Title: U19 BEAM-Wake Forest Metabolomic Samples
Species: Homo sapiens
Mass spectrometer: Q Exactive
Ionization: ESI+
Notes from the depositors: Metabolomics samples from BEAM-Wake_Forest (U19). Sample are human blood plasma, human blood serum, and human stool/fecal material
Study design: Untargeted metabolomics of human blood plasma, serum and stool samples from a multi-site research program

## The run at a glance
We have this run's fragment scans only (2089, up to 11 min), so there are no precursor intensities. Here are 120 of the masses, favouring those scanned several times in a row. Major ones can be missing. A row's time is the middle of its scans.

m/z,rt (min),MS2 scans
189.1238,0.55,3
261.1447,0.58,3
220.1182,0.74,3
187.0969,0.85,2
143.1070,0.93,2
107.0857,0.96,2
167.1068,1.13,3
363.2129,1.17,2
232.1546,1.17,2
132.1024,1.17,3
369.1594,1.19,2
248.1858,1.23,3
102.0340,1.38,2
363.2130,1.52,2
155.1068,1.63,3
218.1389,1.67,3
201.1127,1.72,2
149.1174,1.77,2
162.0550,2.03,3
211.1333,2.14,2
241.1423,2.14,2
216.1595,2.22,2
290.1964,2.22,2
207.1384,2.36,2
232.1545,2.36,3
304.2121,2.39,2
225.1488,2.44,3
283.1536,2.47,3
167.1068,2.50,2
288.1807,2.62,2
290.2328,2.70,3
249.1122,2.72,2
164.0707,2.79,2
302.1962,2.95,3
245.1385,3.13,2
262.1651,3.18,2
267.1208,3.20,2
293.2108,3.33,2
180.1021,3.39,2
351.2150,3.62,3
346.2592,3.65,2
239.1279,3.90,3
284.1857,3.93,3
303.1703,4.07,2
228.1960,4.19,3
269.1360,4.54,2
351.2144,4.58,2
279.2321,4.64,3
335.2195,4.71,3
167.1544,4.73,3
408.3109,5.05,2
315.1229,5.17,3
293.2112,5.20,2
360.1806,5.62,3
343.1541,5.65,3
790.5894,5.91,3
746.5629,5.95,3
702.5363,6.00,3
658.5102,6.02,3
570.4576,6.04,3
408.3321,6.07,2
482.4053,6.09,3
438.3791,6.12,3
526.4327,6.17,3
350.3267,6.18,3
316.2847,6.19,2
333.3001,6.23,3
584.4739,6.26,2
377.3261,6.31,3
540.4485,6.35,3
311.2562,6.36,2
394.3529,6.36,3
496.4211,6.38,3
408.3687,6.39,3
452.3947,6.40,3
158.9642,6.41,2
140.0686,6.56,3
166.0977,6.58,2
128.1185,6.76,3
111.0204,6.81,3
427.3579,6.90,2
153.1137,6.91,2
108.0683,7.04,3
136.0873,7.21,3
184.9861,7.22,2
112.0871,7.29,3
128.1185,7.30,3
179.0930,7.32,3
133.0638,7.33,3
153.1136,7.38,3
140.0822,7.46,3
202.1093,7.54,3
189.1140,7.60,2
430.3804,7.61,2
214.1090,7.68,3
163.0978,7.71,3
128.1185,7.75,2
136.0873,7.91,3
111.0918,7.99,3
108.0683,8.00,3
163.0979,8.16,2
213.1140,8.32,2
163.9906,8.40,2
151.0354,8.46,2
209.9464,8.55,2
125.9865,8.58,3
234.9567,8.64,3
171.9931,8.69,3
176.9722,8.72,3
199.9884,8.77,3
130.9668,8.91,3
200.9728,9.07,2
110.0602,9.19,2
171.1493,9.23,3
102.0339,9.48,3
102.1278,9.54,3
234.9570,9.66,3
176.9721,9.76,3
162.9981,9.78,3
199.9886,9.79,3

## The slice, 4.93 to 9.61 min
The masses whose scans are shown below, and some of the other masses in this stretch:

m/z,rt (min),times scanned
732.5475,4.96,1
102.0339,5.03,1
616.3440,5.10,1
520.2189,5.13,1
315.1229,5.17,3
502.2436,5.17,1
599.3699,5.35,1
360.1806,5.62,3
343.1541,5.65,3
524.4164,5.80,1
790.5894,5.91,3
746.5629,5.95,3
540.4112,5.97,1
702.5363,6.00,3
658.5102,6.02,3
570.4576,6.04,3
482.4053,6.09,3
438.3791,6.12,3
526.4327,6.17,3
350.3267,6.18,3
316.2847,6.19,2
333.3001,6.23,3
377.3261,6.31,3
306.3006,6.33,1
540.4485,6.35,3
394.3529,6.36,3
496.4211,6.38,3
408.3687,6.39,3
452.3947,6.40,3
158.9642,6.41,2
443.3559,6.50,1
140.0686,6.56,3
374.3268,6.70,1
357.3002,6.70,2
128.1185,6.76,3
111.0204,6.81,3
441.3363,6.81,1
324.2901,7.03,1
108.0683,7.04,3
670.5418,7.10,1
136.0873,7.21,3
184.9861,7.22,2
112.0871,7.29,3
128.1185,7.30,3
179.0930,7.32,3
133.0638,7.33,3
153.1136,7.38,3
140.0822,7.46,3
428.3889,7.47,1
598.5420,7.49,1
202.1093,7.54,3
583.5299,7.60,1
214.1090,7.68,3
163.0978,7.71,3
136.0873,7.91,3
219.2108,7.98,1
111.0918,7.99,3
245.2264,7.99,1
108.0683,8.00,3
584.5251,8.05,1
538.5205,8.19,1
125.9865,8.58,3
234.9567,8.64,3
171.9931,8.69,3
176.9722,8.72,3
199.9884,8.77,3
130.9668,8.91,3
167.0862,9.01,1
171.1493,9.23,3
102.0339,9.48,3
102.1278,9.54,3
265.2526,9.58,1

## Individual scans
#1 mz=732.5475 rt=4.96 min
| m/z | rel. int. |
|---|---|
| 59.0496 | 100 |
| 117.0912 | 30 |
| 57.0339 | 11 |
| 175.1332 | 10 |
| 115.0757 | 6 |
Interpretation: Best structure, with high confidence: PPG (12), CC(O)COC(C)COC(C)COC(C)COC(C)COC(C)COC(C)COC(C)COC(C)COC(C)COC(C)COC(C)CO (C36H74O13, [M+NH4]+). Confidence 0.93. Class: Organooxygen compounds.
Peak formulas, by exact mass:
57.0339 C3H5O+
59.0496 C3H7O+
115.0757 C6H11O2+
117.0912 C6H13O2+
175.1332 C9H19O3+
Structure candidates for C36H74O13 [M+NH4]+, most likely first:
0.93 PPG (12), CC(O)COC(C)COC(C)COC(C)COC(C)COC(C)COC(C)COC(C)COC(C)COC(C)COC(C)COC(C)CO
0.07 none of these

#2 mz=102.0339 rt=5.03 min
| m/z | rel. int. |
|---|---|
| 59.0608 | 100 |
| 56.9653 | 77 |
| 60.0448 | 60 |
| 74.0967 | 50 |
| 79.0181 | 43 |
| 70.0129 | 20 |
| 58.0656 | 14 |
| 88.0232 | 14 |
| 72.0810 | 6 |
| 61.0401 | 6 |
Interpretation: No confident match or formula.

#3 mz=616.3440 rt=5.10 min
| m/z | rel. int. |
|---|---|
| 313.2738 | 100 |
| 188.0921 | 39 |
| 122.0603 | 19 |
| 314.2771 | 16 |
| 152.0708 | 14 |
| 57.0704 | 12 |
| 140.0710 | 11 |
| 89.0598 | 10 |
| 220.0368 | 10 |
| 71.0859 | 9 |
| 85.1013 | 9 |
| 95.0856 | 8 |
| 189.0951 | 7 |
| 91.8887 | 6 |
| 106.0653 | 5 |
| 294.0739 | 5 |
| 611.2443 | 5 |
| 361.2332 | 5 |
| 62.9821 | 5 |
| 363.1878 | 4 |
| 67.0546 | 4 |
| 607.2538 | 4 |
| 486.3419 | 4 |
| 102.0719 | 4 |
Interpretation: Ion C27H55NO12P+, likely [M+H]+ of C27H54NO12P; structure open. Confidence 0.90. Class: Glycerophospholipids.
Peak formulas, by exact mass:
57.0704 C4H9+
67.0546 C5H7+
71.0859 C5H11+
85.1013 C6H13+
89.0598 C4H9O2+
95.0856 C7H11+
106.0653 C7H8N+
122.0603 C7H8NO+
140.0710 C7H10NO2+
152.0708 C8H10NO2+
188.0921 C8H14NO4+
220.0368 C7H11NO5P+
294.0739 C10H17NO7P+
313.2738 C19H37O3+
486.3419 C26H48NO7+
Structure candidates for C27H54NO12P [M+H]+, most likely first:
0.23 CCCCCCCCCCCCCCCC(=O)OCC(O)COP(=O)(O)OCCNCC1(O)OCC(O)C(O)C1O
0.09 CCCCCCCCCCCCCCCC(=O)OC(CO)COP(=O)(O)OCCNCC1(O)OCC(O)C(O)C1O
0.68 none of these

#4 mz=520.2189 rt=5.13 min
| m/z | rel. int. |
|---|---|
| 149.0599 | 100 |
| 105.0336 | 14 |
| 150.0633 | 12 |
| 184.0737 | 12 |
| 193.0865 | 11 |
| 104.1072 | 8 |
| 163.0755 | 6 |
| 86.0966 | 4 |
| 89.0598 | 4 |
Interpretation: Ion C26H34NO10+, likely [M+NH4]+ of C26H30O10; structure open. Confidence 0.95. Class: Benzene and substituted derivatives.
Peak formulas, by exact mass:
89.0598 C4H9O2+
105.0336 C7H5O+
149.0599 C9H9O2+
163.0755 C10H11O2+
193.0865 C11H13O3+
Structure candidates for C26H30O10 [M+NH4]+, most likely first:
0.23 O=C(CCC(=O)OCCOCCOC(=O)c1ccccc1)OCCOCCOC(=O)c1ccccc1 (in silico)
0.77 none of these

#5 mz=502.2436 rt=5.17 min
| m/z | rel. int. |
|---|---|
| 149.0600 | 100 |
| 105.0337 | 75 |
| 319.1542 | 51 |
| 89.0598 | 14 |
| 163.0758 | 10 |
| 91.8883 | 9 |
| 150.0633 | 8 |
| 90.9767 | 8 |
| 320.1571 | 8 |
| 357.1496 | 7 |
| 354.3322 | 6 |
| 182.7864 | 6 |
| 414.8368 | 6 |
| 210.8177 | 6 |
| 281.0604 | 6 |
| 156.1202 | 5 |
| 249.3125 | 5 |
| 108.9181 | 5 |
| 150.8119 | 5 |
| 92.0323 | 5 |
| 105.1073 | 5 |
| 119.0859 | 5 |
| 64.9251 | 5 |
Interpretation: Ion C27H36NO8+, likely [M+NH4]+ of C27H32O8; structure open. Confidence 0.93.
Peak formulas, by exact mass:
105.0337 C7H5O+
119.0859 C9H11+
149.0600 C9H9O2+
163.0758 C10H11O2+
319.1542 C18H23O5+
357.1496 C24H21O3+
Structure candidates for C27H32O8 [M+NH4]+, most likely first:
0.17 O=C(CCCCCCCC(=O)OCCOC(=O)c1ccccc1)OCCOC(=O)c1ccccc1 (in silico)
0.83 none of these

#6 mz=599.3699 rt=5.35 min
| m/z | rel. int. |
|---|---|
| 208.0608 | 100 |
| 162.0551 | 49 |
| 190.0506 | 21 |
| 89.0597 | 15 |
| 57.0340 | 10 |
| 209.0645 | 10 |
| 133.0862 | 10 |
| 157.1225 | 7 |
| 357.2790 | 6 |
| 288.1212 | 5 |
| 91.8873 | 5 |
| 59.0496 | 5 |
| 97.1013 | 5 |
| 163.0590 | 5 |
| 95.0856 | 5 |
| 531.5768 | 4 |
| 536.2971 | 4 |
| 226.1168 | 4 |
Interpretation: Ion formula probably C34H51N2O7+. Confidence 0.64.
Peak formulas, by exact mass:
57.0340 C3H5O+
59.0496 C3H7O+
95.0856 C7H11+
97.1013 C7H13+
157.1225 C9H17O2+
162.0551 C9H8NO2+
190.0506 C10H8NO3+
208.0608 C10H10NO4+
357.2790 C24H37O2+

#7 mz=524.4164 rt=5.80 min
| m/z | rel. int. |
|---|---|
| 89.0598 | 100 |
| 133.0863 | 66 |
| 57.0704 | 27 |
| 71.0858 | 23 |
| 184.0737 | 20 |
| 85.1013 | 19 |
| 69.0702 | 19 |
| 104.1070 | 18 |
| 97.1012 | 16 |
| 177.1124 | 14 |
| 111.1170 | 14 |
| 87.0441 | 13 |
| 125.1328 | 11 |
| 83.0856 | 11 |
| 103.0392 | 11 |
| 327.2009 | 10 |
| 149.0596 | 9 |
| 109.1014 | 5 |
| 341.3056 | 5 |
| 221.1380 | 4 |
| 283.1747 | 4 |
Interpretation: Ion C27H58NO8+, likely [M+NH4]+ of C27H54O8; structure open. Confidence 0.90.
Peak formulas, by exact mass:
57.0704 C4H9+
69.0702 C5H9+
71.0858 C5H11+
83.0856 C6H11+
85.1013 C6H13+
87.0441 C4H7O2+
97.1012 C7H13+
103.0392 C4H7O3+
109.1014 C8H13+
111.1170 C8H15+
125.1328 C9H17+
149.0596 C9H9O2+
283.1747 C12H27O7+
327.2009 C14H31O8+

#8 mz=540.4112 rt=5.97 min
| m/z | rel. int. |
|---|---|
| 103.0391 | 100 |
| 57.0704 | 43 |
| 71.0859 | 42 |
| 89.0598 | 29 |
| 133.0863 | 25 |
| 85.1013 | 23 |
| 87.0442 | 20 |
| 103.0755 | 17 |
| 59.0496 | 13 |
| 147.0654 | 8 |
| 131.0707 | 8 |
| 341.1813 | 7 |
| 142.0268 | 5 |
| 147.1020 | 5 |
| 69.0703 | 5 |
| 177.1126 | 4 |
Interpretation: Tentatively CCCCCCCCCCCCCOCCOCCOCCOCCOCCOCCOCC(=O)O or a related isomer (C27H54O9, [M+NH4]+). Confidence 0.67. Class: Carboxylic acids and derivatives.
Peak formulas, by exact mass:
57.0704 C4H9+
59.0496 C3H7O+
69.0703 C5H9+
71.0859 C5H11+
85.1013 C6H13+
87.0442 C4H7O2+
89.0598 C4H9O2+
103.0391 C4H7O3+
103.0755 C5H11O2+
131.0707 C6H11O3+
133.0863 C6H13O3+
147.0654 C6H11O4+
147.1020 C7H15O3+
177.1126 C8H17O4+
341.1813 C14H29O9+

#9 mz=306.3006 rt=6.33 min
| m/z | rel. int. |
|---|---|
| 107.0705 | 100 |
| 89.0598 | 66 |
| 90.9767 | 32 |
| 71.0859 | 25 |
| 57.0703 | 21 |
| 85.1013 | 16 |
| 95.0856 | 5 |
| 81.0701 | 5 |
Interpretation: Tentatively 2-(2-tridecoxyethoxy)ethanol, CCCCCCCCCCCCCOCCOCCO or a related isomer (C17H36O3, [M+NH4]+). Confidence 0.64.
Peak formulas, by exact mass:
57.0703 C4H9+
71.0859 C5H11+
81.0701 C6H9+
85.1013 C6H13+
95.0856 C7H11+
107.0705 C4H11O3+

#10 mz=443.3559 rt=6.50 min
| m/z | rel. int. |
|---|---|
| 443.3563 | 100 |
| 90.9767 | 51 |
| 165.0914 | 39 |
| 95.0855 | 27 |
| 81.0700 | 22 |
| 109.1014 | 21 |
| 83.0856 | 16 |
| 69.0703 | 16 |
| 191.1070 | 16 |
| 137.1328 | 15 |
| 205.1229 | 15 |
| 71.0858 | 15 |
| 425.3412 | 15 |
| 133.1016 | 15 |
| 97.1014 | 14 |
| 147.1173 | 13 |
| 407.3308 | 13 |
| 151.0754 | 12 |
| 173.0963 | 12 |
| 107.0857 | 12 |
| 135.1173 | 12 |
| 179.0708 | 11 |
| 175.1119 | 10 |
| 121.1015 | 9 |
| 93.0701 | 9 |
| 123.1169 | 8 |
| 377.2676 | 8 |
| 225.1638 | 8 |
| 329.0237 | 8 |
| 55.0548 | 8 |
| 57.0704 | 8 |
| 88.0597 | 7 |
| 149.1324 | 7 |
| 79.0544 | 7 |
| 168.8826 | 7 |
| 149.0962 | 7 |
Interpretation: Low-mass fragments fit 165.0914 C10H13O2+, 149.1324 C11H17+, 149.0962 C10H13O+, 147.1173 C11H15+, 137.1328 C10H17+, 135.1173 C10H15+, 133.1016 C10H13+, 123.1169 C9H15+, 121.1015 C9H13+, 109.1014 C8H13+, 107.0857 C8H11+, 97.1014 C7H13+, 95.0855 C7H11+, 93.0701 C7H9+, 83.0856 C6H11+, 81.0700 C6H9+, 79.0544 C6H7+, 71.0858 C5H11+, 69.0703 C5H9+, 57.0704 C4H9+, 55.0548 C4H7+.

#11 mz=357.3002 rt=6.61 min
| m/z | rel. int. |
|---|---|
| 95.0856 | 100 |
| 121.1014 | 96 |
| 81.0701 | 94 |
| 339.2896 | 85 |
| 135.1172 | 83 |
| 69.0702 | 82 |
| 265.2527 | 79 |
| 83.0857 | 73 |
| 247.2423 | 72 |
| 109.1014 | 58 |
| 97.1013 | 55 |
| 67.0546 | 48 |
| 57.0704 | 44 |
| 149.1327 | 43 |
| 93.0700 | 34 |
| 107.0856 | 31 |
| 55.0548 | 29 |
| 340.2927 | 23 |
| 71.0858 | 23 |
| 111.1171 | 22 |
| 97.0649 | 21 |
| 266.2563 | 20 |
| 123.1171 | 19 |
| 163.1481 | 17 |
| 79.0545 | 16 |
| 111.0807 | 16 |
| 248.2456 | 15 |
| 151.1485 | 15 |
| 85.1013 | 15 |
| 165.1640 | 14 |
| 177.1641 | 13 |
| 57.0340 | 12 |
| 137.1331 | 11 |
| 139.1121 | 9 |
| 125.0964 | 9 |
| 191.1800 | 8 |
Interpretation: [M+H]+ of MG 18:1, C21H40O4. Confidence 0.96.
Peak formulas, by exact mass:
55.0548 C4H7+
57.0340 C3H5O+
57.0704 C4H9+
67.0546 C5H7+
69.0702 C5H9+
71.0858 C5H11+
79.0545 C6H7+
81.0701 C6H9+
83.0857 C6H11+
85.1013 C6H13+
93.0700 C7H9+
95.0856 C7H11+
97.0649 C6H9O+
97.1013 C7H13+
107.0856 C8H11+
109.1014 C8H13+
111.0807 C7H11O+
111.1171 C8H15+
121.1014 C9H13+
123.1171 C9H15+
125.0964 C8H13O+
135.1172 C10H15+
137.1331 C10H17+
139.1121 C9H15O+
149.1327 C11H17+
151.1485 C11H19+
163.1481 C12H19+
165.1640 C12H21+
177.1641 C13H21+
191.1800 C14H23+
247.2423 C18H31+
265.2527 C18H33O+ (C3H8O3 lost)
339.2896 C21H39O3+ (H2O lost)

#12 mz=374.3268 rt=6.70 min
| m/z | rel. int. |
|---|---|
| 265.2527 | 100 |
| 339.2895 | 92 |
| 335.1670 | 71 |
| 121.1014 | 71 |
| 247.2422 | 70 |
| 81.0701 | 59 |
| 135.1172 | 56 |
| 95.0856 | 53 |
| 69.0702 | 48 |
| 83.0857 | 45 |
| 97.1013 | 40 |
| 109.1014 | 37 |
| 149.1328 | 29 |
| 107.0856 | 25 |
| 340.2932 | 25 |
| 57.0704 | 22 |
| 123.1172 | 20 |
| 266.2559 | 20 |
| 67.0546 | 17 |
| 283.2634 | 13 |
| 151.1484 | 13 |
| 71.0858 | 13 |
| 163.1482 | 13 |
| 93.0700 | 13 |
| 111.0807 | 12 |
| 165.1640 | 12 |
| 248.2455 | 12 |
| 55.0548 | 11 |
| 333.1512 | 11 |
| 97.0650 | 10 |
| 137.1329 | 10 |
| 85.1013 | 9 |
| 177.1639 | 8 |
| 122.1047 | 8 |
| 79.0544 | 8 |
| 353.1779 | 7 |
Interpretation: Comes out with scan 11, and together they fit one molecule, C21H40O4, as [M+H]+ there and [M+NH4]+ here. The ion is then C21H44NO4+.
Peak formulas, by exact mass:
55.0548 C4H7+
57.0704 C4H9+
67.0546 C5H7+
69.0702 C5H9+
71.0858 C5H11+
79.0544 C6H7+
81.0701 C6H9+
83.0857 C6H11+
85.1013 C6H13+
93.0700 C7H9+
95.0856 C7H11+
97.0650 C6H9O+
97.1013 C7H13+
107.0856 C8H11+
109.1014 C8H13+
111.0807 C7H11O+
121.1014 C9H13+
123.1172 C9H15+
135.1172 C10H15+
137.1329 C10H17+
149.1328 C11H17+
151.1484 C11H19+
163.1482 C12H19+
165.1640 C12H21+
177.1639 C13H21+
247.2422 C18H31+
265.2527 C18H33O+
283.2634 C18H35O2+ (C3H9NO2 lost)
339.2895 C21H39O3+ (H2O + NH3 lost)

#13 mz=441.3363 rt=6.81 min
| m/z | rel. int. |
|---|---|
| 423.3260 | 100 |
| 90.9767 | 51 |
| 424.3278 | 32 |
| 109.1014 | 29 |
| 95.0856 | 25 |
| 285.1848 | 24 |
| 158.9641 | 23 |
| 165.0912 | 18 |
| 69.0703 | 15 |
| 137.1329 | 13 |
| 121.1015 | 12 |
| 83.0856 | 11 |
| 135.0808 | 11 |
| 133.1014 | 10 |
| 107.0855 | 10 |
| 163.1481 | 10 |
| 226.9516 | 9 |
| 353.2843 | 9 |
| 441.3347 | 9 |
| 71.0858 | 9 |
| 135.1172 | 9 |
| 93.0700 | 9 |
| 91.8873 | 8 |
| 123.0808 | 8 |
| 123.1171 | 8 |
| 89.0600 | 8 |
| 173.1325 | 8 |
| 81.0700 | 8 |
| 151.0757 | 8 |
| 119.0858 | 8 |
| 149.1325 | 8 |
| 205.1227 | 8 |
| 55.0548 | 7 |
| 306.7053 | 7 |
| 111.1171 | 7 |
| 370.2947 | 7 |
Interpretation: Composition C29H45O3+; not identified further. Confidence 0.98.
Peak formulas, by exact mass:
55.0548 C4H7+
69.0703 C5H9+
71.0858 C5H11+
81.0700 C6H9+
83.0856 C6H11+
93.0700 C7H9+
95.0856 C7H11+
107.0855 C8H11+
109.1014 C8H13+
111.1171 C8H15+
119.0858 C9H11+
121.1015 C9H13+
123.0808 C8H11O+
123.1171 C9H15+
133.1014 C10H13+
135.0808 C9H11O+
135.1172 C10H15+
137.1329 C10H17+
149.1325 C11H17+
151.0757 C9H11O2+
163.1481 C12H19+
165.0912 C10H13O2+
173.1325 C13H17+
205.1227 C13H17O2+
285.1848 C19H25O2+
353.2843 C25H37O+ (C4H8O2 lost)
423.3260 C29H43O2+ (H2O lost)
441.3347 C29H45O3+ (precursor)

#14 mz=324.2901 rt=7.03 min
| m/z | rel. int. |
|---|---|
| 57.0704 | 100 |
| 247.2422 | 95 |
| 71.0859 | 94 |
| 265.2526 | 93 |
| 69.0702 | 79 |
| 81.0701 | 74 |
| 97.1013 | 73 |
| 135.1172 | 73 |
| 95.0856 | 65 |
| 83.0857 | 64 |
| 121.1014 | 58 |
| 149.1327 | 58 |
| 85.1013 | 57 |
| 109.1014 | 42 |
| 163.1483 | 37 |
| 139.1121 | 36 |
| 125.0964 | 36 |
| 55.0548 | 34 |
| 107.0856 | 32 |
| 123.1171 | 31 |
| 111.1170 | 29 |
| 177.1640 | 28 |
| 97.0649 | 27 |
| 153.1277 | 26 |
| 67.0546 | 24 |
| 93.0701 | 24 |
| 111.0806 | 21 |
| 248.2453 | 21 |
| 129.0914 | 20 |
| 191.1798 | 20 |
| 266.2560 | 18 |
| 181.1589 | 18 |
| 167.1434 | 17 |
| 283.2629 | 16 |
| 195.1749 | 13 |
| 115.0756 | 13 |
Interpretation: Composition C20H38NO2+; not identified further. Confidence 0.98.
Peak formulas, by exact mass:
55.0548 C4H7+
57.0704 C4H9+
67.0546 C5H7+
69.0702 C5H9+
71.0859 C5H11+
81.0701 C6H9+
83.0857 C6H11+
85.1013 C6H13+
93.0701 C7H9+
95.0856 C7H11+
97.0649 C6H9O+
97.1013 C7H13+
107.0856 C8H11+
109.1014 C8H13+
111.0806 C7H11O+
111.1170 C8H15+
115.0756 C6H11O2+
121.1014 C9H13+
123.1171 C9H15+
125.0964 C8H13O+
129.0914 C7H13O2+
135.1172 C10H15+
139.1121 C9H15O+
149.1327 C11H17+
153.1277 C10H17O+
163.1483 C12H19+
167.1434 C11H19O+
177.1640 C13H21+
181.1589 C12H21O+
191.1798 C14H23+
195.1749 C13H23O+
247.2422 C18H31+ (C2H7NO2 lost)
265.2526 C18H33O+ (C2H5NO lost)
283.2629 C18H35O2+ (C2H3N lost)

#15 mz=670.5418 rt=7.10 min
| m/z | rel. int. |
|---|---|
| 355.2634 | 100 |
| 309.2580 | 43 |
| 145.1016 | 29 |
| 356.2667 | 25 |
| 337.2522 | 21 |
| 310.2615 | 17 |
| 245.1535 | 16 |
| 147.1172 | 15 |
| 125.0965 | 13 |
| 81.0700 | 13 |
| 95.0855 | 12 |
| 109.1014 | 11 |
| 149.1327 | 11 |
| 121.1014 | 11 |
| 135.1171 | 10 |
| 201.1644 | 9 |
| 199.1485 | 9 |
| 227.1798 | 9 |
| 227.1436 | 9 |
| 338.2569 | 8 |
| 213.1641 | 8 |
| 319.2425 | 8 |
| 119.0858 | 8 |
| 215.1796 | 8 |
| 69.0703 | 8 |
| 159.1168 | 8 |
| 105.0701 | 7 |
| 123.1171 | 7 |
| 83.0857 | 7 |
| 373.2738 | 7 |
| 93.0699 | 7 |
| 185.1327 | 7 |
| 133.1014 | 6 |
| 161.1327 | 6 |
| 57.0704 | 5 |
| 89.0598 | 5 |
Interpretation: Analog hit: *OC1CCC2(C)C(CCC3C2CC(=O)C2(C)C(C(C)CCC(=O)O)CCC32)C1 with * = one 18:1 acyl chain | [M+NH4]+ | delta -2.0157 | -H2. Ion C42H72NO5+, neutral C42H68O5. Likely change: two fewer hydrogens (one more ring or double bond). The scaffold is a hypothesis.
Peak formulas, by exact mass:
81.0700 C6H9+
93.0699 C7H9+
95.0855 C7H11+
105.0701 C8H9+
109.1014 C8H13+
119.0858 C9H11+
121.1014 C9H13+
123.1171 C9H15+
125.0965 C8H13O+
133.1014 C10H13+
135.1171 C10H15+
145.1016 C11H13+
147.1172 C11H15+
149.1327 C11H17+
159.1168 C12H15+
161.1327 C12H17+
185.1327 C14H17+
199.1485 C15H19+
201.1644 C15H21+
213.1641 C16H21+
215.1796 C16H23+
227.1436 C16H19O+
227.1798 C17H23+
245.1535 C16H21O2+
309.2580 C23H33+
319.2425 C24H31+
337.2522 C24H33O+
355.2634 C24H35O2+
373.2738 C24H37O3+

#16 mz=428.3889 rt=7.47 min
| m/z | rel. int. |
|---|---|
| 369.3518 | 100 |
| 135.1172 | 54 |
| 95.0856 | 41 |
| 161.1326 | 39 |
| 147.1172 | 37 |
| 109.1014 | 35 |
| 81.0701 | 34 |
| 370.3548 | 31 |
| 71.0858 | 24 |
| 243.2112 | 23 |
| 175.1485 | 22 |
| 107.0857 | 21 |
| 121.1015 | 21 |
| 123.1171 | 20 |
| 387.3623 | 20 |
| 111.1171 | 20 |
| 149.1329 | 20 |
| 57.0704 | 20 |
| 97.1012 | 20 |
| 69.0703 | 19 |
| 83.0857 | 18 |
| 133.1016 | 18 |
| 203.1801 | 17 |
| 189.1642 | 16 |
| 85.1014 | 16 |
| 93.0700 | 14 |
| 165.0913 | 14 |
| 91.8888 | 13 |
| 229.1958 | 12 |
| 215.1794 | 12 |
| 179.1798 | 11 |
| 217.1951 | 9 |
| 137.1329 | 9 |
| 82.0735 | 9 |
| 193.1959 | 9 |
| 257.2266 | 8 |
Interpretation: Ion formula probably C29H50NO+. Confidence 0.60.
Peak formulas, by exact mass:
57.0704 C4H9+
69.0703 C5H9+
71.0858 C5H11+
81.0701 C6H9+
83.0857 C6H11+
85.1014 C6H13+
93.0700 C7H9+
95.0856 C7H11+
97.1012 C7H13+
107.0857 C8H11+
109.1014 C8H13+
111.1171 C8H15+
121.1015 C9H13+
123.1171 C9H15+
133.1016 C10H13+
135.1172 C10H15+
137.1329 C10H17+
147.1172 C11H15+
149.1329 C11H17+
161.1326 C12H17+
175.1485 C13H19+
179.1798 C13H23+
189.1642 C14H21+
193.1959 C14H25+
203.1801 C15H23+
215.1794 C16H23+
217.1951 C16H25+
229.1958 C17H25+
243.2112 C18H27+
257.2266 C19H29+
369.3518 C27H45+ (C2H5NO lost)
387.3623 C27H47O+ (C2H3N lost)

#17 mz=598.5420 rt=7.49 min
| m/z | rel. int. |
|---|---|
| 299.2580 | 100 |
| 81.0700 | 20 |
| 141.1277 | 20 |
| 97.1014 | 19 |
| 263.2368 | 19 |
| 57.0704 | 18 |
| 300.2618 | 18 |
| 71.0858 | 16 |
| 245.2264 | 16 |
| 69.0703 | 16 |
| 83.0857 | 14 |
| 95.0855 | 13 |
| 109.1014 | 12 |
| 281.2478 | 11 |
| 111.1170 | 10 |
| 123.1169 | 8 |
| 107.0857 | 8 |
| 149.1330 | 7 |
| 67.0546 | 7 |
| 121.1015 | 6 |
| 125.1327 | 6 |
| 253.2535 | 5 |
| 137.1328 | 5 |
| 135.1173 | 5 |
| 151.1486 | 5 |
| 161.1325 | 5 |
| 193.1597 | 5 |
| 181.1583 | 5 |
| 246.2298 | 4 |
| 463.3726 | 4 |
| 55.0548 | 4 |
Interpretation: Ion C36H72NO5+, likely [M+NH4]+ of C36H68O5; structure open. Confidence 0.86.
Peak formulas, by exact mass:
55.0548 C4H7+
57.0704 C4H9+
67.0546 C5H7+
69.0703 C5H9+
71.0858 C5H11+
81.0700 C6H9+
83.0857 C6H11+
95.0855 C7H11+
97.1014 C7H13+
107.0857 C8H11+
109.1014 C8H13+
111.1170 C8H15+
121.1015 C9H13+
123.1169 C9H15+
125.1327 C9H17+
135.1173 C10H15+
137.1328 C10H17+
141.1277 C9H17O+
149.1330 C11H17+
151.1486 C11H19+
161.1325 C12H17+
181.1583 C12H21O+
193.1597 C13H21O+
245.2264 C18H29+
253.2535 C17H33O+
263.2368 C18H31O+
281.2478 C18H33O2+
299.2580 C18H35O3+

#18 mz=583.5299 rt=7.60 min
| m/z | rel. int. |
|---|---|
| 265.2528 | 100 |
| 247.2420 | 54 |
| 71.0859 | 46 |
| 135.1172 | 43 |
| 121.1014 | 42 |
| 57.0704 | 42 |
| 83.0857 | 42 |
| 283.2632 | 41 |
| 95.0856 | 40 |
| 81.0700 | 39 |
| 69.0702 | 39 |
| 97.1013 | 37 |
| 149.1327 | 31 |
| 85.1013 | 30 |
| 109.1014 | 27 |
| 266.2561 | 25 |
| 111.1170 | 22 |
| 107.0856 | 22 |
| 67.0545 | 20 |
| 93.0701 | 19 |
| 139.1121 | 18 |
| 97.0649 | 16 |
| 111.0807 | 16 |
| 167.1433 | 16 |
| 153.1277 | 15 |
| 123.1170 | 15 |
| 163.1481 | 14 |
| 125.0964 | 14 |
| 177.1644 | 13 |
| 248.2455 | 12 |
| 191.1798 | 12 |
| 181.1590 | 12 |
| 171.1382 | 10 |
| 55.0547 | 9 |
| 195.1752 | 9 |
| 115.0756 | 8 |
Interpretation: Composition C36H71O5+; not identified further. Confidence 0.93. Class: Fatty Acyls.
Peak formulas, by exact mass:
55.0547 C4H7+
57.0704 C4H9+
67.0545 C5H7+
69.0702 C5H9+
71.0859 C5H11+
81.0700 C6H9+
83.0857 C6H11+
85.1013 C6H13+
93.0701 C7H9+
95.0856 C7H11+
97.0649 C6H9O+
97.1013 C7H13+
107.0856 C8H11+
109.1014 C8H13+
111.0807 C7H11O+
111.1170 C8H15+
115.0756 C6H11O2+
121.1014 C9H13+
123.1170 C9H15+
125.0964 C8H13O+
135.1172 C10H15+
139.1121 C9H15O+
149.1327 C11H17+
153.1277 C10H17O+
163.1481 C12H19+
167.1433 C11H19O+
171.1382 C10H19O2+
177.1644 C13H21+
181.1590 C12H21O+
191.1798 C14H23+
195.1752 C13H23O+
247.2420 C18H31+
265.2528 C18H33O+
283.2632 C18H35O2+

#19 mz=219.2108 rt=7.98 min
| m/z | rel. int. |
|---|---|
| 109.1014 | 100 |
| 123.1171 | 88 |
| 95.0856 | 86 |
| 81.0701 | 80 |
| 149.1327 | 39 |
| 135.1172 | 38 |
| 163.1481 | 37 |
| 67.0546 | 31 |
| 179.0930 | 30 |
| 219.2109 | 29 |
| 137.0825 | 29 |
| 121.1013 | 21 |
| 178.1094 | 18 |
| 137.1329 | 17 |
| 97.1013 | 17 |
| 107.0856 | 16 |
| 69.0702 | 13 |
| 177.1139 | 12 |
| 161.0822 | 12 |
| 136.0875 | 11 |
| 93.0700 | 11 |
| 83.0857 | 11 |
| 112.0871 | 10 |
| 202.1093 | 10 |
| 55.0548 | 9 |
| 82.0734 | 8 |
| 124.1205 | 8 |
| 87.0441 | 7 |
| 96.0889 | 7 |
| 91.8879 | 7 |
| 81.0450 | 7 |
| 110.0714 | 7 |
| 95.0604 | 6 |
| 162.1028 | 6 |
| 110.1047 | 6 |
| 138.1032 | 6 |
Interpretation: Composition C16H27+; not identified further. Confidence 1.00.
Peak formulas, by exact mass:
55.0548 C4H7+
67.0546 C5H7+
69.0702 C5H9+
81.0701 C6H9+
83.0857 C6H11+
93.0700 C7H9+
95.0856 C7H11+
97.1013 C7H13+
107.0856 C8H11+
109.1014 C8H13+
121.1013 C9H13+ (C7H14 lost)
123.1171 C9H15+ (C7H12 lost)
135.1172 C10H15+ (C6H12 lost)
137.1329 C10H17+ (C6H10 lost)
149.1327 C11H17+ (C5H10 lost)
163.1481 C12H19+ (C4H8 lost)
219.2109 C16H27+ (precursor)

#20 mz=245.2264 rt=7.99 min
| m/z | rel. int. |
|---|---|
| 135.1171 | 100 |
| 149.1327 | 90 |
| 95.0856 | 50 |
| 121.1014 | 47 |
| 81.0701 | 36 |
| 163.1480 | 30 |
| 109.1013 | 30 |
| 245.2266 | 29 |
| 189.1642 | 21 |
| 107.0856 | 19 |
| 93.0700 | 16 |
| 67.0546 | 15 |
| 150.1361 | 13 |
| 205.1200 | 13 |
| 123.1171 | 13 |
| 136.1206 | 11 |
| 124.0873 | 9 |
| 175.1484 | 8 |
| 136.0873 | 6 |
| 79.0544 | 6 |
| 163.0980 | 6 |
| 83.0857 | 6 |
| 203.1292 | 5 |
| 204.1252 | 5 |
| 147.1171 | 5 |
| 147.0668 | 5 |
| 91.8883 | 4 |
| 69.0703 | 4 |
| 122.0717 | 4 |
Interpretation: Composition C18H29+; not identified further. Confidence 1.00.
Peak formulas, by exact mass:
67.0546 C5H7+
69.0703 C5H9+
79.0544 C6H7+
81.0701 C6H9+
83.0857 C6H11+
93.0700 C7H9+
95.0856 C7H11+
107.0856 C8H11+
109.1013 C8H13+
121.1014 C9H13+
123.1171 C9H15+
135.1171 C10H15+
147.1171 C11H15+ (C7H14 lost)
149.1327 C11H17+ (C7H12 lost)
163.1480 C12H19+ (C6H10 lost)
175.1484 C13H19+ (C5H10 lost)
189.1642 C14H21+ (C4H8 lost)
245.2266 C18H29+ (precursor)

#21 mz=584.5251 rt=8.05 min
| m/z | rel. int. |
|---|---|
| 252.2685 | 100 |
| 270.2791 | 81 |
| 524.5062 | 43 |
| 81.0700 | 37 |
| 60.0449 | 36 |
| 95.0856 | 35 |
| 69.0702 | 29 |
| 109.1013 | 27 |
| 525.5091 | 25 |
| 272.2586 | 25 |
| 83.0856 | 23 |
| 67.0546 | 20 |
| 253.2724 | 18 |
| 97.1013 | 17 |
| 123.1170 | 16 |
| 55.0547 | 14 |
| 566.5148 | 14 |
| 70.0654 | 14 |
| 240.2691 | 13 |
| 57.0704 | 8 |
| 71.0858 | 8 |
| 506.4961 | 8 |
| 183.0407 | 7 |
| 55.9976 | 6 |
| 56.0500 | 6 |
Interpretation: Ion C35H70NO5+, likely [M+H]+ of C35H69NO5; structure open. Confidence 0.99.
Peak formulas, by exact mass:
55.0547 C4H7+
56.0500 C3H6N+
57.0704 C4H9+
60.0449 C2H6NO+
67.0546 C5H7+
69.0702 C5H9+
70.0654 C4H8N+
71.0858 C5H11+
81.0700 C6H9+
83.0856 C6H11+
95.0856 C7H11+
97.1013 C7H13+
109.1013 C8H13+
123.1170 C9H15+
240.2691 C16H34N+
252.2685 C17H34N+
270.2791 C17H36NO+
272.2586 C16H34NO2+
566.5148 C35H68NO4+ (H2O lost)

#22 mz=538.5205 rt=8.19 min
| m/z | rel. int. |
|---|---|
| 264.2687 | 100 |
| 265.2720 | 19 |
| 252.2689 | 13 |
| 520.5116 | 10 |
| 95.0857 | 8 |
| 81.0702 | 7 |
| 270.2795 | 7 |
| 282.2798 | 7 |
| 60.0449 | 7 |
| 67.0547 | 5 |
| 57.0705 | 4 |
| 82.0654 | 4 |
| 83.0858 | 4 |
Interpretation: Cer 18:1;O2/16:0, C34H67NO3, [M+H]+; ceramide by its class-specific fragments.
Peak formulas, by exact mass:
57.0705 C4H9+
60.0449 C2H6NO+
67.0547 C5H7+
81.0702 C6H9+
82.0654 C5H8N+
83.0858 C6H11+
95.0857 C7H11+
252.2689 C17H34N+
264.2687 C18H34N+
270.2795 C17H36NO+
282.2798 C18H36NO+

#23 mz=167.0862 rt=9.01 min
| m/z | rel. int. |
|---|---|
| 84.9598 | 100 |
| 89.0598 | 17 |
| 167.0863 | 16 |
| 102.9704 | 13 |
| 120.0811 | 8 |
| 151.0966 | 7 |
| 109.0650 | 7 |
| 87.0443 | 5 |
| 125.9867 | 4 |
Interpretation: Low-mass fragments fit 89.0598 C4H9O2+.

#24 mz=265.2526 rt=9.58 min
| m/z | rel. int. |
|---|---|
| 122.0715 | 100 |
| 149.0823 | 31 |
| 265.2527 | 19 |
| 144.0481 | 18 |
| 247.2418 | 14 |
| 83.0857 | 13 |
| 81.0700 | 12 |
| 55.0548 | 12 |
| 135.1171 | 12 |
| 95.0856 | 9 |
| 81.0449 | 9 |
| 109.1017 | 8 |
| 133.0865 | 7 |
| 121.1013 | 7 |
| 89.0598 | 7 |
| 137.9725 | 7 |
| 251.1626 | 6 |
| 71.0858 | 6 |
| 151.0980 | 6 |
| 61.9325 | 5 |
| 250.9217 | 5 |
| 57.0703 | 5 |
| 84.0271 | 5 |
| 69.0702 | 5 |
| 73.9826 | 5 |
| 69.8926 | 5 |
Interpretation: Ion formula probably C18H33O+.

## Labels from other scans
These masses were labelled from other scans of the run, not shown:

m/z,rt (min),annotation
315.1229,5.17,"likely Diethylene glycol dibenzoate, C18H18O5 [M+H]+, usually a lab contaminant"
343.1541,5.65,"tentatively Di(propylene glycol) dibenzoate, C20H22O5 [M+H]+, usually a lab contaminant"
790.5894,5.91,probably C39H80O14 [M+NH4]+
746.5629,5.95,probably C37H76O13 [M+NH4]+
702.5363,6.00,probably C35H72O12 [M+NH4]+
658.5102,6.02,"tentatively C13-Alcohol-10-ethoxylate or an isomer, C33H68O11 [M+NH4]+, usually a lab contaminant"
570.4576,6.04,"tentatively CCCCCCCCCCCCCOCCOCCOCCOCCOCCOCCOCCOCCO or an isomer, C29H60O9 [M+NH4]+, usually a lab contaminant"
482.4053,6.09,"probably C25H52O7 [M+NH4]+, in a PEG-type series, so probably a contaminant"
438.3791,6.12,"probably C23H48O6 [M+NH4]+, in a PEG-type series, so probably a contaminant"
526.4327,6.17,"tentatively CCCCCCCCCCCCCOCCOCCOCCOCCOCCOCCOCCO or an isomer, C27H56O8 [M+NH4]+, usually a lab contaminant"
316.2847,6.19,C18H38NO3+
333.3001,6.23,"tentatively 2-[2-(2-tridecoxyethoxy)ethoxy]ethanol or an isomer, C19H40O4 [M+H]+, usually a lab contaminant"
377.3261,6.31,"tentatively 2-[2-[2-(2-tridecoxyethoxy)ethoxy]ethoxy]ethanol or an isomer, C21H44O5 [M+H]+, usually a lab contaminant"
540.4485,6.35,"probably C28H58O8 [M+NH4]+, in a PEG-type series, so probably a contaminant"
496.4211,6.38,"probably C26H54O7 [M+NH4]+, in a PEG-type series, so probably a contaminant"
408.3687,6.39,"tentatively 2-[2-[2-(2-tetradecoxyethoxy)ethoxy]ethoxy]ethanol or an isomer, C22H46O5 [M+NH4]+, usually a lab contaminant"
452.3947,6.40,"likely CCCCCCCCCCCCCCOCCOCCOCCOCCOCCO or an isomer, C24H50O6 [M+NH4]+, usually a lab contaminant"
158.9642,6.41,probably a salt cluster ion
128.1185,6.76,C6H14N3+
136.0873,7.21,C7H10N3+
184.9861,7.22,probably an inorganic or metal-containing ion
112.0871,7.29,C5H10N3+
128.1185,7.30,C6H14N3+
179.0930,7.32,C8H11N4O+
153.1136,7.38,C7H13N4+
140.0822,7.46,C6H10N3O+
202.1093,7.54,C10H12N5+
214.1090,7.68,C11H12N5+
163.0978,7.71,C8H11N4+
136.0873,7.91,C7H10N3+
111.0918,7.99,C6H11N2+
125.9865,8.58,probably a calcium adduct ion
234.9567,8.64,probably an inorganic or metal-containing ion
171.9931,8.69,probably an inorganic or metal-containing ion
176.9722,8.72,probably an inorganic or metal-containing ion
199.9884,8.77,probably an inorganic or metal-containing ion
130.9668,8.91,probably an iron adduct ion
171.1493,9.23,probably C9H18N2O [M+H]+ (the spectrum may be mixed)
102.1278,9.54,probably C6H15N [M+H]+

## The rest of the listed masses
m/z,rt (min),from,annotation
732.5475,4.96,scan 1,"PPG (12), C36H74O13 [M+NH4]+, usually a lab contaminant"
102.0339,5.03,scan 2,unknown
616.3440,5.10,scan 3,probably C27H54NO12P [M+H]+
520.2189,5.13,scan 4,probably C26H30O10 [M+NH4]+
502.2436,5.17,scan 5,probably C27H32O8 [M+NH4]+
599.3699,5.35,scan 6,tentatively C34H51N2O7+
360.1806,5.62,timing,"probably [M+NH4]+ of the molecule that gives 343.1541 (tentatively Di(propylene glycol) dibenzoate), usually a lab contaminant"
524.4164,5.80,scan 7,probably C27H54O8 [M+NH4]+
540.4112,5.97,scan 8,"tentatively CCCCCCCCCCCCCOCCOCCOCCOCCOCCOCCOCC(=O)O or an isomer, C27H54O9 [M+NH4]+, usually a lab contaminant"
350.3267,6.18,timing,"probably [M+NH4]+ of the molecule that gives 333.3001 (tentatively 2-[2-(2-tridecoxyethoxy)ethoxy]ethanol or an isomer), usually a lab contaminant"
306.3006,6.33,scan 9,"tentatively 2-(2-tridecoxyethoxy)ethanol or an isomer, C17H36O3 [M+NH4]+, usually a lab contaminant"
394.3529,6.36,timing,"probably [M+NH4]+ of the molecule that gives 377.3261 (C21H44O5), usually a lab contaminant"
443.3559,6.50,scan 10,unknown
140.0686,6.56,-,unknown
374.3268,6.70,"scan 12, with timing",probably [M+NH4]+ of the molecule that gives 357.3002 (MG 18:1)
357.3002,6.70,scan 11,"MG 18:1, C21H40O4 [M+H]+"
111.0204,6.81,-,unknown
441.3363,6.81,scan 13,C29H45O3+
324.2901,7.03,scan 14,C20H38NO2+
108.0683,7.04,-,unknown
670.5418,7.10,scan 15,probably C42H68O5 [M+NH4]+
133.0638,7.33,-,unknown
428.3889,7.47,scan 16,tentatively C29H50NO+
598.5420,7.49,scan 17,probably C36H68O5 [M+NH4]+
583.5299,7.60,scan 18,C36H71O5+
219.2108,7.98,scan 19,C16H27+
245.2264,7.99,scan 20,C18H29+
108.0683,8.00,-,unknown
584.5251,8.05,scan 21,probably C35H69NO5 [M+H]+
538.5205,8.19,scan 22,"Cer 18:1;O2/16:0, C34H67NO3 [M+H]+"
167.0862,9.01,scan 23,unknown
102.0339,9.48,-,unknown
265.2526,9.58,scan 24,tentatively C18H33O+

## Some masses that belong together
- At 5.65 min, 2 masses probably come from one molecule, tentatively Di(propylene glycol) dibenzoate (C20H22O5), usually a lab contaminant: 343.1541 [M+H]+ and 360.1806 [M+NH4]+.
- At 6.23 min, 2 masses probably come from one molecule, tentatively 2-[2-(2-tridecoxyethoxy)ethoxy]ethanol or an isomer (C19H40O4), usually a lab contaminant: 333.3001 [M+H]+ and 350.3267 [M+NH4]+.
- At 6.31 min, 2 masses probably come from one molecule, tentatively 2-[2-[2-(2-tridecoxyethoxy)ethoxy]ethoxy]ethanol or an isomer (C21H44O5), usually a lab contaminant: 377.3261 [M+H]+ and 394.3529 [M+NH4]+.
- At 6.70 min, 2 masses probably come from one molecule, MG 18:1 (C21H40O4): 357.3002 [M+H]+ and 374.3268 [M+NH4]+.